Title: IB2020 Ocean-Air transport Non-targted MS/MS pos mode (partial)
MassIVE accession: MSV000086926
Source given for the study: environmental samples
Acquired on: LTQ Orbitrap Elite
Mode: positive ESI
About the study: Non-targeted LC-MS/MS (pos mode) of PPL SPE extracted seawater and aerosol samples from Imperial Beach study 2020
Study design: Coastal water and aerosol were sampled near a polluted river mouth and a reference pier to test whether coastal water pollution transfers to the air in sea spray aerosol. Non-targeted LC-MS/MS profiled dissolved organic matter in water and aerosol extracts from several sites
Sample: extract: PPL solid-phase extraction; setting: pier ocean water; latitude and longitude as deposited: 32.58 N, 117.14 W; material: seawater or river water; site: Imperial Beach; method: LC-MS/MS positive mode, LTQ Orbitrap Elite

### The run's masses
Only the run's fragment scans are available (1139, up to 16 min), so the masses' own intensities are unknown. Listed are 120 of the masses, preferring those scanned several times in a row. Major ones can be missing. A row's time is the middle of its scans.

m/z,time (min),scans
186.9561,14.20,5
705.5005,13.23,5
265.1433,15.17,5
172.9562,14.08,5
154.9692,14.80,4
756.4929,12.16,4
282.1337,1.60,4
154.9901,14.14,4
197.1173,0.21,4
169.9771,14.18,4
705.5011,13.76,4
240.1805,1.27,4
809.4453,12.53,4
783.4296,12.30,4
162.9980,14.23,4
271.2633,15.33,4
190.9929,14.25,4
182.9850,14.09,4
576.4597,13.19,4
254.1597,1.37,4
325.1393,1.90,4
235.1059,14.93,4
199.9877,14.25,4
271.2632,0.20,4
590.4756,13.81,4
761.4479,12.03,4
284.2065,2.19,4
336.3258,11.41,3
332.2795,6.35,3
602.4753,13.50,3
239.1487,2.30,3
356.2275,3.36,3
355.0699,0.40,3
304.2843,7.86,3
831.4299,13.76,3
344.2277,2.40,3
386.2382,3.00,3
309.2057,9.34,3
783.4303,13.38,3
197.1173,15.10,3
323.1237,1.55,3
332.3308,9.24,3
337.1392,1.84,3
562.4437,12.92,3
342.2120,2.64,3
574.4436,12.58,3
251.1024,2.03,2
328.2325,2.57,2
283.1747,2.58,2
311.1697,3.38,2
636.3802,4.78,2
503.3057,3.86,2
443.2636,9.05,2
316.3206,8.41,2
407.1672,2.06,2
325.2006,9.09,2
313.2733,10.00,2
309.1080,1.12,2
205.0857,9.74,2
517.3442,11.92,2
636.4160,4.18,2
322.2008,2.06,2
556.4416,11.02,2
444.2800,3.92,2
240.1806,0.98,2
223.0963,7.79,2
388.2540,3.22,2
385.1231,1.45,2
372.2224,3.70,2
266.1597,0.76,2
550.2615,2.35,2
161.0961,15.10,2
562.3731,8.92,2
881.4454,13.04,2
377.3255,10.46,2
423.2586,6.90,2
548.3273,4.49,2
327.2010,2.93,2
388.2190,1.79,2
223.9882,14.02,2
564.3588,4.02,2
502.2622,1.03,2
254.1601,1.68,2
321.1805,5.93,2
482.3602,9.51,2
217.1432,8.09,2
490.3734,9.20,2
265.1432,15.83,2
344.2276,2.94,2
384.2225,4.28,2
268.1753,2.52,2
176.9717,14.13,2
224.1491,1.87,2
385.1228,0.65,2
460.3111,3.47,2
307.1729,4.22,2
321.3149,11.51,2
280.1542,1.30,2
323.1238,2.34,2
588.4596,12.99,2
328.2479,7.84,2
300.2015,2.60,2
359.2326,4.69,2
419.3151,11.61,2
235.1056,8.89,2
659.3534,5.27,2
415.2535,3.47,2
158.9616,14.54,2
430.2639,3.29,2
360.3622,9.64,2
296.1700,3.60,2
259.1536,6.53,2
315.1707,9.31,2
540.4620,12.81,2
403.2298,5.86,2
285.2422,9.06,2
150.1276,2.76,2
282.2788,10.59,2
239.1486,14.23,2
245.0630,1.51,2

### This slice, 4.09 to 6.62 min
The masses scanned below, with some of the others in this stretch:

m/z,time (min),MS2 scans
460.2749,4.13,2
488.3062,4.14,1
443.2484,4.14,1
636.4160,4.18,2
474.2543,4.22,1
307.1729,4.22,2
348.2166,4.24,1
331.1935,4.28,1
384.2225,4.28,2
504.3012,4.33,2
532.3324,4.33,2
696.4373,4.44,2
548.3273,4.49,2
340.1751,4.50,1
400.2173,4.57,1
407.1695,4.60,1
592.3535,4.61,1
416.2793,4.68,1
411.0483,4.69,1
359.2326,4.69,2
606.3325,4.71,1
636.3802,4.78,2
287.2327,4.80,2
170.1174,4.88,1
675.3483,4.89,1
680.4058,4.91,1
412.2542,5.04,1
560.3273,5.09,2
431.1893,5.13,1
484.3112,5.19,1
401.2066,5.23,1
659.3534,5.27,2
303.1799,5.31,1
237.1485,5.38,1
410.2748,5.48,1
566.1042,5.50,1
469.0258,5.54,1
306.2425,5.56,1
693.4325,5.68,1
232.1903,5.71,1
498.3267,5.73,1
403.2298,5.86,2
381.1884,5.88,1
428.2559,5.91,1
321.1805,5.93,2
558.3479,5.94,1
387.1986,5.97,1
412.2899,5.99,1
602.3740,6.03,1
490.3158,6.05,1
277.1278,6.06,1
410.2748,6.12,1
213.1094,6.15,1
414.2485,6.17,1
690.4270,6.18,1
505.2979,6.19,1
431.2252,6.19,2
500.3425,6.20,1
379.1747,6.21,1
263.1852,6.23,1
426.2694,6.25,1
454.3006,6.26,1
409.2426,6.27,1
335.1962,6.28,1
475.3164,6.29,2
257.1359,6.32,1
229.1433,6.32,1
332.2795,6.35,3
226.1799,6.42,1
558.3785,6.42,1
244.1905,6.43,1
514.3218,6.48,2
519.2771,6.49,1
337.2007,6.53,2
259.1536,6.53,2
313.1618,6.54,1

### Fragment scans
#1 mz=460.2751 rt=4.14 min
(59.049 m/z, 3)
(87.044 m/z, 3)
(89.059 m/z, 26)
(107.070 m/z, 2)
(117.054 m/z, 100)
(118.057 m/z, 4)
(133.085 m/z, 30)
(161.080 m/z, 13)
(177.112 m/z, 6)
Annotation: Likely COC(=O)COCCOCCOCCOCCOCCOCCOCCOCCO (C19H38O11, [M+NH4]+). (p = 0.74).
Chance of each structure for C19H38O11 [M+NH4]+: COC(=O)COCCOCCOCCOCCOCCOCCOCCOCCO: 74% | O=C(O)CCOCCOCCOCCOCCOCCOCCOCCOCCO: 5% | none of these: 21%
Peak formulas, by exact mass: 89.059 = C4H9O2+ | 117.054 = C5H9O3+ | 133.085 = C6H13O3+ | 161.080 = C7H13O4+ | 177.112 = C8H17O4+

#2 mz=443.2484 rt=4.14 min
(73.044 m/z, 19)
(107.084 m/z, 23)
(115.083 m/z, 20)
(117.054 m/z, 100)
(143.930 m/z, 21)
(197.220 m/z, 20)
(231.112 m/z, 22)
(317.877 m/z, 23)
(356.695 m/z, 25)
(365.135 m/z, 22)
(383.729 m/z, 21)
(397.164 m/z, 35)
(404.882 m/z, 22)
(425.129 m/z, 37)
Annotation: Tentative composition C19H39O11+. This scan alone may not settle the call.

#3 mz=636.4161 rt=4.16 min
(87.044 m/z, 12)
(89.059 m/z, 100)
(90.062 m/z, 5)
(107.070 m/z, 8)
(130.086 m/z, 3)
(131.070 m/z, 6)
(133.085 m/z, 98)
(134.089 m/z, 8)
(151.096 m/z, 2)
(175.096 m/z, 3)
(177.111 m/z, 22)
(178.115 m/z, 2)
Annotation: Ion C28H62NO14+, likely [M+NH4]+ of C28H58O14; structure open. (p = 0.94). Likely class: Organooxygen compounds.
Chance of each structure for C28H58O14 [M+NH4]+: CCOCCOCCOCCOCCOCCOCCOCCOCCOCCOCCOCCOCCOCCO: 19% | OCCOCCOCCOCCOCCOCCOCCCCOCCOCCOCCOCCOCCOCCO (in silico): 13% | none of these: 68%
Peak formulas, by exact mass: 87.044 = C4H7O2+ | 89.059 = C4H9O2+ | 107.070 = C4H11O3+ | 131.070 = C6H11O3+ | 133.085 = C6H13O3+ | 177.111 = C8H17O4+

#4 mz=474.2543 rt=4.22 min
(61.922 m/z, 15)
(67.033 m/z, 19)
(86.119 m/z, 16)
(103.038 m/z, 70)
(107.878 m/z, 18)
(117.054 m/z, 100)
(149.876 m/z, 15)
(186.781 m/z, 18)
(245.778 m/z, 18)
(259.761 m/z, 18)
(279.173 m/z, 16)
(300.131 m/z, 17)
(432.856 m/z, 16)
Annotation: Composition C19H40NO12+; not identified further. This scan alone may not settle the call.

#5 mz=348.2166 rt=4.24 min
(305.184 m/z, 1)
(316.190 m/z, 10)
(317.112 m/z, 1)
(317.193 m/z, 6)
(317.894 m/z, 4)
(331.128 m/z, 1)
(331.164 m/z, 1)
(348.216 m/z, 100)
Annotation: Tentative composition C20H30NO4+. (p = 0.74).
Peak formulas, by exact mass: 316.190 = C19H26NO3+ (loss of CH4O) | 348.216 = C20H30NO4+ (precursor)

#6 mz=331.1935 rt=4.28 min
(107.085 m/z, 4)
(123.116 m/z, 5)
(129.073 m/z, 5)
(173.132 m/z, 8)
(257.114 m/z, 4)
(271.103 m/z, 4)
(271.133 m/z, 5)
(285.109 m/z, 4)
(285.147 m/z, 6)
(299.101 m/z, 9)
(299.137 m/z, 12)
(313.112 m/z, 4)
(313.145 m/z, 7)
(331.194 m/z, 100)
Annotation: Small ions: 173.132 C13H17+, 123.116 C9H15+, 107.085 C8H11+.

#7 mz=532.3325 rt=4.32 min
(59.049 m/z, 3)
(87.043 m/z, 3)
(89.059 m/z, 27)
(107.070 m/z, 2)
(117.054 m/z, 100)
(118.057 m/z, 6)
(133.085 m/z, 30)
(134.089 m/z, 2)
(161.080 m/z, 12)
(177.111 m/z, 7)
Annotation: Ion C23H50NO12+, likely [M+NH4]+ of C23H46O12; structure open. (p = 0.99). Likely class: Carboxylic acids and derivatives.
Peak formulas, by exact mass: 89.059 = C4H9O2+ | 117.054 = C5H9O3+ | 133.085 = C6H13O3+ | 161.080 = C7H13O4+ | 177.111 = C8H17O4+

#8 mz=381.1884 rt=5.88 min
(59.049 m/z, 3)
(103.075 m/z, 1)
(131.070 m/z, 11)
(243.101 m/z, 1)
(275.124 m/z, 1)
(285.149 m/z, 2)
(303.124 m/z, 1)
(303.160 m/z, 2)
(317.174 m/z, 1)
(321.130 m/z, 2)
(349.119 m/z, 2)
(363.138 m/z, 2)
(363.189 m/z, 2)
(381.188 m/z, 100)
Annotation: Tentative composition C18H30NaO7+. This scan alone may not settle the call.

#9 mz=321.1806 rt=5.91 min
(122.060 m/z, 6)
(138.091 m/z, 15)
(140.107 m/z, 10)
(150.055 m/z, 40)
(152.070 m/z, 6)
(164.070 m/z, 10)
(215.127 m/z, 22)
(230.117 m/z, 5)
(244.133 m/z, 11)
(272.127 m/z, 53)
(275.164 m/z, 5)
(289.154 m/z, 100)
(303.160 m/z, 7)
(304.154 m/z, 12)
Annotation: Ion C17H25N2O4+, likely [M+H]+ of C17H24N2O4; structure open. (p = 0.83).
Peak formulas, by exact mass: 122.060 = C7H8NO+ | 138.091 = C8H12NO+ | 140.107 = C8H14NO+ | 150.055 = C8H8NO2+ | 152.070 = C8H10NO2+ | 164.070 = C9H10NO2+ | 215.127 = C11H19O4+ | 230.117 = C14H16NO2+ (loss of C3H9NO2) | 244.133 = C15H18NO2+ (loss of C2H7NO2) | 272.127 = C16H18NO3+ | 289.154 = C16H21N2O3+ (loss of CH4O) | 304.154 = C17H22NO4+ (loss of NH3)

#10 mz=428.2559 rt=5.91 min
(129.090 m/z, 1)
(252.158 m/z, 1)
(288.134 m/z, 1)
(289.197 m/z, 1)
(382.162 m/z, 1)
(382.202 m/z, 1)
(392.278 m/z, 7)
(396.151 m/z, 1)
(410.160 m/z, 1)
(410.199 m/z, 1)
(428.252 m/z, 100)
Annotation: Neutral losses: HCl to 392.278. Small ions: 129.090 C7H13O2+.

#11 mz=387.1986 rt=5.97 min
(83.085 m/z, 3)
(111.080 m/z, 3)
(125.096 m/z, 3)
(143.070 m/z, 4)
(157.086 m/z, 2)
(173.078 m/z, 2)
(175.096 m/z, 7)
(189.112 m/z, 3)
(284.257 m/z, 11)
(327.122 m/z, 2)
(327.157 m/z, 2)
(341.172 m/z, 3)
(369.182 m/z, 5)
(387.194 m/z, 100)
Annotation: Small ions: 157.086 C8H13O3+, 143.070 C7H11O3+, 125.096 C8H13O+, 111.080 C7H11O+, 83.085 C6H11+.

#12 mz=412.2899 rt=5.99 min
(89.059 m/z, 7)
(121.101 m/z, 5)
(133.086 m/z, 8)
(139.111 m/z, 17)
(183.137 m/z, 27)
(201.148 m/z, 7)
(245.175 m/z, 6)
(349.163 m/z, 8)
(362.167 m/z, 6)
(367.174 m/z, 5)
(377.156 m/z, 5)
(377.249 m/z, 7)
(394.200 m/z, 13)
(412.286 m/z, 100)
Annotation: Small ions: 139.111 C9H15O+, 133.086 C6H13O3+, 121.101 C9H13+, 89.059 C4H9O2+. Commonly read as 133.086 (polyethylene glycol unit), 89.059 (polyethylene glycol unit), though other structures fit.

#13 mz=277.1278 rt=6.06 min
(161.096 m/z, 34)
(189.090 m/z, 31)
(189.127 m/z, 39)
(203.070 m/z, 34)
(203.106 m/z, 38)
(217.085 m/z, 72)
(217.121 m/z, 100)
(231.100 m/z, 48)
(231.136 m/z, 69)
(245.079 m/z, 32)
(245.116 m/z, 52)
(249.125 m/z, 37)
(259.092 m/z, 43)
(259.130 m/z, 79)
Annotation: Tentative composition C12H21O7+. This scan alone may not settle the call.

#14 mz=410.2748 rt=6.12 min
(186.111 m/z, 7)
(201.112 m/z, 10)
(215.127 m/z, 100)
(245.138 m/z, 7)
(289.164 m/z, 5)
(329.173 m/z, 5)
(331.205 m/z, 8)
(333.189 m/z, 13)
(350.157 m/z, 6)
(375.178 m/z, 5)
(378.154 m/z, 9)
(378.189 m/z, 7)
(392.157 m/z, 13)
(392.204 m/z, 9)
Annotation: Formula candidates: C19H40NO8+ 0.13.

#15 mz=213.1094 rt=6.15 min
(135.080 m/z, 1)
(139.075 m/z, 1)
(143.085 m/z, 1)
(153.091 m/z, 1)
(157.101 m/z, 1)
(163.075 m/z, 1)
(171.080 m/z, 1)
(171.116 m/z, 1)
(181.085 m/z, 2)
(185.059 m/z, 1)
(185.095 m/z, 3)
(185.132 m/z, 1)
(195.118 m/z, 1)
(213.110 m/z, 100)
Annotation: Small ions: 139.075 C8H11O2+.

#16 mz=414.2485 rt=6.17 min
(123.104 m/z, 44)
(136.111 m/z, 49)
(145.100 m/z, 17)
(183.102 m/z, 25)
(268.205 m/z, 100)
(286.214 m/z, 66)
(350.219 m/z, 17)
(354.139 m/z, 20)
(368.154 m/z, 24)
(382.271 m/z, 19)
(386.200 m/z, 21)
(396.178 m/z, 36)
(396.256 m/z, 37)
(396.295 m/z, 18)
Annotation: Tentative composition C21H36NO7+. This scan alone may not settle the call.

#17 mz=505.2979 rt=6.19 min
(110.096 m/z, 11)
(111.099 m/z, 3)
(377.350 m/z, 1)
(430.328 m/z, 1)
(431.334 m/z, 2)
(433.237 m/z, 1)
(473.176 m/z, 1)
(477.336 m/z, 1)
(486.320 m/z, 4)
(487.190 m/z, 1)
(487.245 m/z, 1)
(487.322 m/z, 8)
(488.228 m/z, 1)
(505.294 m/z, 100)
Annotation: Composition C23H46NaO10+; not identified further. Another ion of the same compound would help confirm this.

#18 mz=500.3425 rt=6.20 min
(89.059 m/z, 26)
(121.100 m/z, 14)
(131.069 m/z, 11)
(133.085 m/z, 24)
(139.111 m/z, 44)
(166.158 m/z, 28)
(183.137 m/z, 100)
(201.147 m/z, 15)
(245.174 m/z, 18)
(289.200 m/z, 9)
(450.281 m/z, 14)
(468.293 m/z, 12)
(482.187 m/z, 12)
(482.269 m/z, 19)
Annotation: Composition C23H50NO10+; not identified further. This scan alone may not settle the call. (p = 0.97).
Peak formulas, by exact mass: 89.059 = C4H9O2+ | 121.100 = C9H13+ | 131.069 = C6H11O3+ | 133.085 = C6H13O3+ | 139.111 = C9H15O+ | 166.158 = C11H20N+ | 183.137 = C11H19O2+ | 201.147 = C11H21O3+ | 245.174 = C13H25O4+

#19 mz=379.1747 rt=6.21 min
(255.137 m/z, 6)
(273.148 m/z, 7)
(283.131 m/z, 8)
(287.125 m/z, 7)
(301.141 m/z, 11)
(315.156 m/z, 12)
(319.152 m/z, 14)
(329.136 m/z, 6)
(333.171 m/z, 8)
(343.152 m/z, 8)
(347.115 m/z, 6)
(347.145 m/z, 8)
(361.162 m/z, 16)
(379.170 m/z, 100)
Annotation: Neutral losses: H2O to 361.162, 2 H2O to 343.152, C2H4O2 to 319.152, CH2O2 + H2O to 315.156.

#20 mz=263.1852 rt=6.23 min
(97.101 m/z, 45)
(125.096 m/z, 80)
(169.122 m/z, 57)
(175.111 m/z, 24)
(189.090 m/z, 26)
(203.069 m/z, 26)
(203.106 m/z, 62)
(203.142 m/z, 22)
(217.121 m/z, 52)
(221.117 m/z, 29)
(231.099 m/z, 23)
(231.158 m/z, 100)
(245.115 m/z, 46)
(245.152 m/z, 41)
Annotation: Ion C13H27O5+, likely [M+H]+ of C13H26O5; structure open.

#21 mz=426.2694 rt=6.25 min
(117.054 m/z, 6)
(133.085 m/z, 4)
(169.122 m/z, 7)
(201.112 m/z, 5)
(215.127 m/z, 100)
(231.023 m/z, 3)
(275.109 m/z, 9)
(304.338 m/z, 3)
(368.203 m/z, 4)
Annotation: Formula candidates: C19H40NO9+ 0.75. If right, neutral C19H36O9, [M+NH4]+. Under C19H40NO9+: assigned product ions: 215.127 C11H19O4+, 201.112 C10H17O4+, 169.122 C10H17O2+, 117.054 C5H9O3+.

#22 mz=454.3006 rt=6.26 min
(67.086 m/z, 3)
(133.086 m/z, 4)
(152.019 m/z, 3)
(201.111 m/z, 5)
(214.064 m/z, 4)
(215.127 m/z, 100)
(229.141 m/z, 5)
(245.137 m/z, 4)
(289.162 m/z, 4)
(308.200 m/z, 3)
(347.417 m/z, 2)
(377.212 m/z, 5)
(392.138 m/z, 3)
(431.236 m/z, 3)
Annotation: Tentative composition C21H44NO9+. Another ion of the same compound would help confirm this. (p = 0.57).
Peak formulas, by exact mass: 133.086 = C6H13O3+ | 201.111 = C10H17O4+ | 215.127 = C11H19O4+ | 245.137 = C12H21O5+

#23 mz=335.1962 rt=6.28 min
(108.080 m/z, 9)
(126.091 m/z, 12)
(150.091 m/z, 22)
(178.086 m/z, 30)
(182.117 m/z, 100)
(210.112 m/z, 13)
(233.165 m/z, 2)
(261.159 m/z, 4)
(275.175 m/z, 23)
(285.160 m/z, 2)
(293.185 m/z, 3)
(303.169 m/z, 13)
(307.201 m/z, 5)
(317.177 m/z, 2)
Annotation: Ion C18H27N2O4+, likely [M+H]+ of C18H26N2O4; structure open. (p = 0.85).
Peak formulas, by exact mass: 108.080 = C7H10N+ | 126.091 = C7H12NO+ | 150.091 = C9H12NO+ | 178.086 = C10H12NO2+ | 182.117 = C10H16NO2+ | 210.112 = C11H16NO3+ | 275.175 = C16H23N2O2+ (loss of C2H4O2) | 303.169 = C17H23N2O3+ (loss of CH4O) | 307.201 = C17H27N2O3+ (loss of CO)

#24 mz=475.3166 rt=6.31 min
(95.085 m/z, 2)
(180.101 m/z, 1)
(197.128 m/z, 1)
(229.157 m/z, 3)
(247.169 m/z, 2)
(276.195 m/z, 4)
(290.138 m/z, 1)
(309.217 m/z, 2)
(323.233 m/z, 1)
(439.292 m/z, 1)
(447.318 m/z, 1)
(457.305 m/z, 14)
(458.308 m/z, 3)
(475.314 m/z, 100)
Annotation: Composition C27H43N2O5+; not identified further. (p = 0.99).
Peak formulas, by exact mass: 95.085 = C7H11+ | 180.101 = C10H14NO2+ | 197.128 = C10H17N2O2+ | 229.157 = C16H21O+ | 247.169 = C16H23O2+ | 276.195 = C17H26NO2+ | 290.138 = C16H20NO4+ | 439.292 = C27H39N2O3+ (loss of 2 H2O) | 457.305 = C27H41N2O4+ (loss of H2O) | 475.314 = C27H43N2O5+ (precursor)

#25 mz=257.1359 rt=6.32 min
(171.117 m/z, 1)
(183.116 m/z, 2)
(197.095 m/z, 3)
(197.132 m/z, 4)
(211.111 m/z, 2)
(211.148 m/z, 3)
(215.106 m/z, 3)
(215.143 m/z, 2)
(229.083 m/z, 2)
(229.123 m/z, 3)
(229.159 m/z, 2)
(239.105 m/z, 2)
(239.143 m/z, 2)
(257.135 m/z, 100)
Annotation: Composition C11H22NaO5+; not identified further. Another ion of the same compound would help confirm this.

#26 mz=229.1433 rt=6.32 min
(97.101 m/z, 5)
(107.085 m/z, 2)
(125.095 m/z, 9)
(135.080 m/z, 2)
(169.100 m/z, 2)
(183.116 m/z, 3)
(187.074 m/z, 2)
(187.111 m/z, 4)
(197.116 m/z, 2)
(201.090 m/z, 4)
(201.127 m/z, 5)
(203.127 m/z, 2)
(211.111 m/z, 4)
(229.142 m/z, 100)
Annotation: Tentative composition C12H21O4+.

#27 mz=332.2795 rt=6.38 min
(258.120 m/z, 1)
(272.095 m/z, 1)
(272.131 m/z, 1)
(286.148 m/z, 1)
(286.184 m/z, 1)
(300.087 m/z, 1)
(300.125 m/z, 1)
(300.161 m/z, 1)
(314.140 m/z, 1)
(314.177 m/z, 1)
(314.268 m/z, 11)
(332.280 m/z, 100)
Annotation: Tentative composition C18H38NO4+. (p = 0.83).
Chance of each structure for C18H37NO4 [M+H]+: 1-dodecyl-2-(hydroxymethyl)piperidine-3,4,5-triol, CCCCCCCCCCCCN1CC(O)C(O)C(O)C1CO: 28% | batzellaside A, CCCCCCCCCCC(O)CC1CC(O)C(O)C(CO)N1: 3% | none of these: 69%
Peak formulas, by exact mass: 314.268 = C18H36NO3+ (loss of H2O) | 332.280 = C18H38NO4+ (precursor)

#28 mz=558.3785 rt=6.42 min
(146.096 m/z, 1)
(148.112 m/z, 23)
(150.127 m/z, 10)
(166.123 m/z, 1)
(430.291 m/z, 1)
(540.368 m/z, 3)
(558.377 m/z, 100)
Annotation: Tentative composition C33H52NO6+. Another ion of the same compound would help confirm this. (p = 0.54).
Peak formulas, by exact mass: 148.112 = C10H14N+ | 150.127 = C10H16N+ | 558.377 = C33H52NO6+ (precursor)

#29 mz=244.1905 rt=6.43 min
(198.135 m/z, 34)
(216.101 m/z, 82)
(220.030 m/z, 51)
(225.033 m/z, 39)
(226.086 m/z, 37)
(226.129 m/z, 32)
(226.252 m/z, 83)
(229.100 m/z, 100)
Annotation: Tentative composition C13H26NO3+. This scan alone may not settle the call.

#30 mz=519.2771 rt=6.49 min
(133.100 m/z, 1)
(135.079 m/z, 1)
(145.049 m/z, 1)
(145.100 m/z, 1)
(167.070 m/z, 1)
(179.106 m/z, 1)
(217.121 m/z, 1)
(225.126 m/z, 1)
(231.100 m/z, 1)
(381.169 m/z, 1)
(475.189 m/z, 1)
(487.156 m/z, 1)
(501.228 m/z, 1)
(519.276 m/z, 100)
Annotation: Ion C23H44NaO11+, likely [M+Na]+ of C23H44O11; structure open. Another ion of the same compound would help confirm this. (p = 0.88).
Peak formulas, by exact mass: 133.100 = C10H13+ | 135.079 = C9H11O+ | 145.049 = C6H9O4+ | 145.100 = C11H13+ | 167.070 = C9H11O3+ | 179.106 = C11H15O2+ | 217.121 = C14H17O2+ | 225.126 = C16H17O+ | 231.100 = C14H15O3+ | 519.276 = C23H44NaO11+ (precursor)

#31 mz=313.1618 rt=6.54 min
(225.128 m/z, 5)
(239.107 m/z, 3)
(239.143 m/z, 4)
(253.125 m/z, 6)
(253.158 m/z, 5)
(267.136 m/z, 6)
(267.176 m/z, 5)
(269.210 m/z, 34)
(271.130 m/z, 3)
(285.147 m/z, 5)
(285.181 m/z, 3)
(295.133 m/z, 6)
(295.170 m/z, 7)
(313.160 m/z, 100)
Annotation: Tentative composition C14H26NaO6+. This scan alone may not settle the call.

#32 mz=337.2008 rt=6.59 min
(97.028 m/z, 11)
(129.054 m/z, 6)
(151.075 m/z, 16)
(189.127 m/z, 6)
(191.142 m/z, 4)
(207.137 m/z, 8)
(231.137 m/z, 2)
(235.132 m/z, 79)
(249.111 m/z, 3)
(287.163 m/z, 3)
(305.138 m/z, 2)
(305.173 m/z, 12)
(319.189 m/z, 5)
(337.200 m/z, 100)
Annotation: Ion C19H29O5+, likely [M+H]+ of C19H28O5; structure open. (p = 0.82).
Peak formulas, by exact mass: 97.028 = C5H5O2+ | 129.054 = C6H9O3+ | 151.075 = C9H11O2+ | 189.127 = C13H17O+ | 191.142 = C13H19O+ | 207.137 = C13H19O2+ | 235.132 = C14H19O3+ | 305.173 = C18H25O4+ (loss of CH4O) | 319.189 = C19H27O4+ (loss of H2O) | 337.200 = C19H29O5+ (precursor)

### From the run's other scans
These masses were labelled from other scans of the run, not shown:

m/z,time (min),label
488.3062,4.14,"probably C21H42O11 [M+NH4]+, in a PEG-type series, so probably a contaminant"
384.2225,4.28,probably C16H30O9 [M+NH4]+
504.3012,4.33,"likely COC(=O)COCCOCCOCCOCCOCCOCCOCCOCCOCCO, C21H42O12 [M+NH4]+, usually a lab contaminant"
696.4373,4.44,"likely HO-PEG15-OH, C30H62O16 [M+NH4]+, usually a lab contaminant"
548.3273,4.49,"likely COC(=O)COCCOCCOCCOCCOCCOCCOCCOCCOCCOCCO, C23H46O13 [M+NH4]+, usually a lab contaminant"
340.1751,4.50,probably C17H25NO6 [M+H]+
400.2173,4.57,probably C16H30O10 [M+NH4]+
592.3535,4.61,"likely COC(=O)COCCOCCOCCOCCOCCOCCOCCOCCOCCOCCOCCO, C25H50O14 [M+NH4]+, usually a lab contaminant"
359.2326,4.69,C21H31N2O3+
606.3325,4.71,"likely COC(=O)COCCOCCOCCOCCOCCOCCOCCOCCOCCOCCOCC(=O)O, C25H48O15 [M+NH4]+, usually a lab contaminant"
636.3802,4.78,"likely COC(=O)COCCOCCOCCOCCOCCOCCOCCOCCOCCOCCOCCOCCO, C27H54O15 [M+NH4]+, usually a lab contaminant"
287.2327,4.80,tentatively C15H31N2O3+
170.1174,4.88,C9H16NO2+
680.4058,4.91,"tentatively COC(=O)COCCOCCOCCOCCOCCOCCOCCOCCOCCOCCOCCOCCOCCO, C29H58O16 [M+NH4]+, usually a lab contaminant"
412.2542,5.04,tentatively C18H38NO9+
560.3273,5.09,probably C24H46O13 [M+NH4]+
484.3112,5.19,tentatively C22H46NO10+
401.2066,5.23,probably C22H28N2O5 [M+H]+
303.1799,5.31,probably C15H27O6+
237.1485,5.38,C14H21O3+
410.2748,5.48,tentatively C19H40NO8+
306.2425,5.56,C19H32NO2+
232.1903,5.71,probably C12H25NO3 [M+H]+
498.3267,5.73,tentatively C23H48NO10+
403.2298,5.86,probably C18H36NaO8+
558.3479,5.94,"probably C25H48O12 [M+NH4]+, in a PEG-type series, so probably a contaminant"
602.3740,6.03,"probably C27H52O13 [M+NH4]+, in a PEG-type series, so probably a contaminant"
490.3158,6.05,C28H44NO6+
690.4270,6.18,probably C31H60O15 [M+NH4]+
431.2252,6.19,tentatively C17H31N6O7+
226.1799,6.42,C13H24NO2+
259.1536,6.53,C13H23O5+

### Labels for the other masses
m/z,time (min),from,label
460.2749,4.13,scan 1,"likely COC(=O)COCCOCCOCCOCCOCCOCCOCCOCCO, C19H38O11 [M+NH4]+, usually a lab contaminant"
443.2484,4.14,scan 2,"tentatively C19H39O11+, in a PEG-type series, so probably a contaminant"
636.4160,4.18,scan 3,"probably C28H58O14 [M+NH4]+, in a PEG-type series, so probably a contaminant"
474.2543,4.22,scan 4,probably C19H40NO12+
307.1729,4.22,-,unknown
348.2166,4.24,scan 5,tentatively C20H30NO4+
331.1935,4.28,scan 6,unknown
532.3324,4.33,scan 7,"probably C23H46O12 [M+NH4]+, in a PEG-type series, so probably a contaminant"
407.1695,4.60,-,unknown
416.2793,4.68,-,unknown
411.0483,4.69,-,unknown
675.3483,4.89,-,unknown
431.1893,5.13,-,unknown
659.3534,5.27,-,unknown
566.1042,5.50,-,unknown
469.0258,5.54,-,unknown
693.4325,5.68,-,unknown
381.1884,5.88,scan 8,tentatively C18H30NaO7+
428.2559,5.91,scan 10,unknown
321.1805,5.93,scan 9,probably C17H24N2O4 [M+H]+
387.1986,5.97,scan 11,unknown
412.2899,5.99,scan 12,unknown
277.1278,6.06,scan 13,tentatively C12H21O7+
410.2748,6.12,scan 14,unknown
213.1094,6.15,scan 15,unknown
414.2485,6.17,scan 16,tentatively C21H36NO7+
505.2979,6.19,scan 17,probably C23H46NaO10+
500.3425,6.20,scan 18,probably C23H50NO10+
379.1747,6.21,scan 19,unknown
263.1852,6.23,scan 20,probably C13H26O5 [M+H]+
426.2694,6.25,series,"probably a PEG-type polymer or detergent, one of a series 44.026 Da apart in neutral mass"
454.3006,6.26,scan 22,tentatively C21H44NO9+
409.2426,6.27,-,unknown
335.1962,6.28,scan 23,probably C18H26N2O4 [M+H]+
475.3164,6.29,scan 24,C27H43N2O5+
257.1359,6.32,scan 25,probably C11H22NaO5+
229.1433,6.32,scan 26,tentatively C12H21O4+
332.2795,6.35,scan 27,tentatively C18H38NO4+
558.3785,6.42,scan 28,tentatively C33H52NO6+
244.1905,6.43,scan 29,tentatively C13H26NO3+
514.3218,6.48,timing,probably [M+NH4]+ of the molecule that gives 519.2771 (C23H44O11)
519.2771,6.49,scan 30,probably C23H44O11 [M+Na]+
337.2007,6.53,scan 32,probably C19H28O5 [M+H]+
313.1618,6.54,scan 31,tentatively C14H26NaO6+

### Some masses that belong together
- At 6.49 min, 2 masses probably come from one molecule, C23H44O11: 519.2771 [M+Na]+ and 514.3218 [M+NH4]+.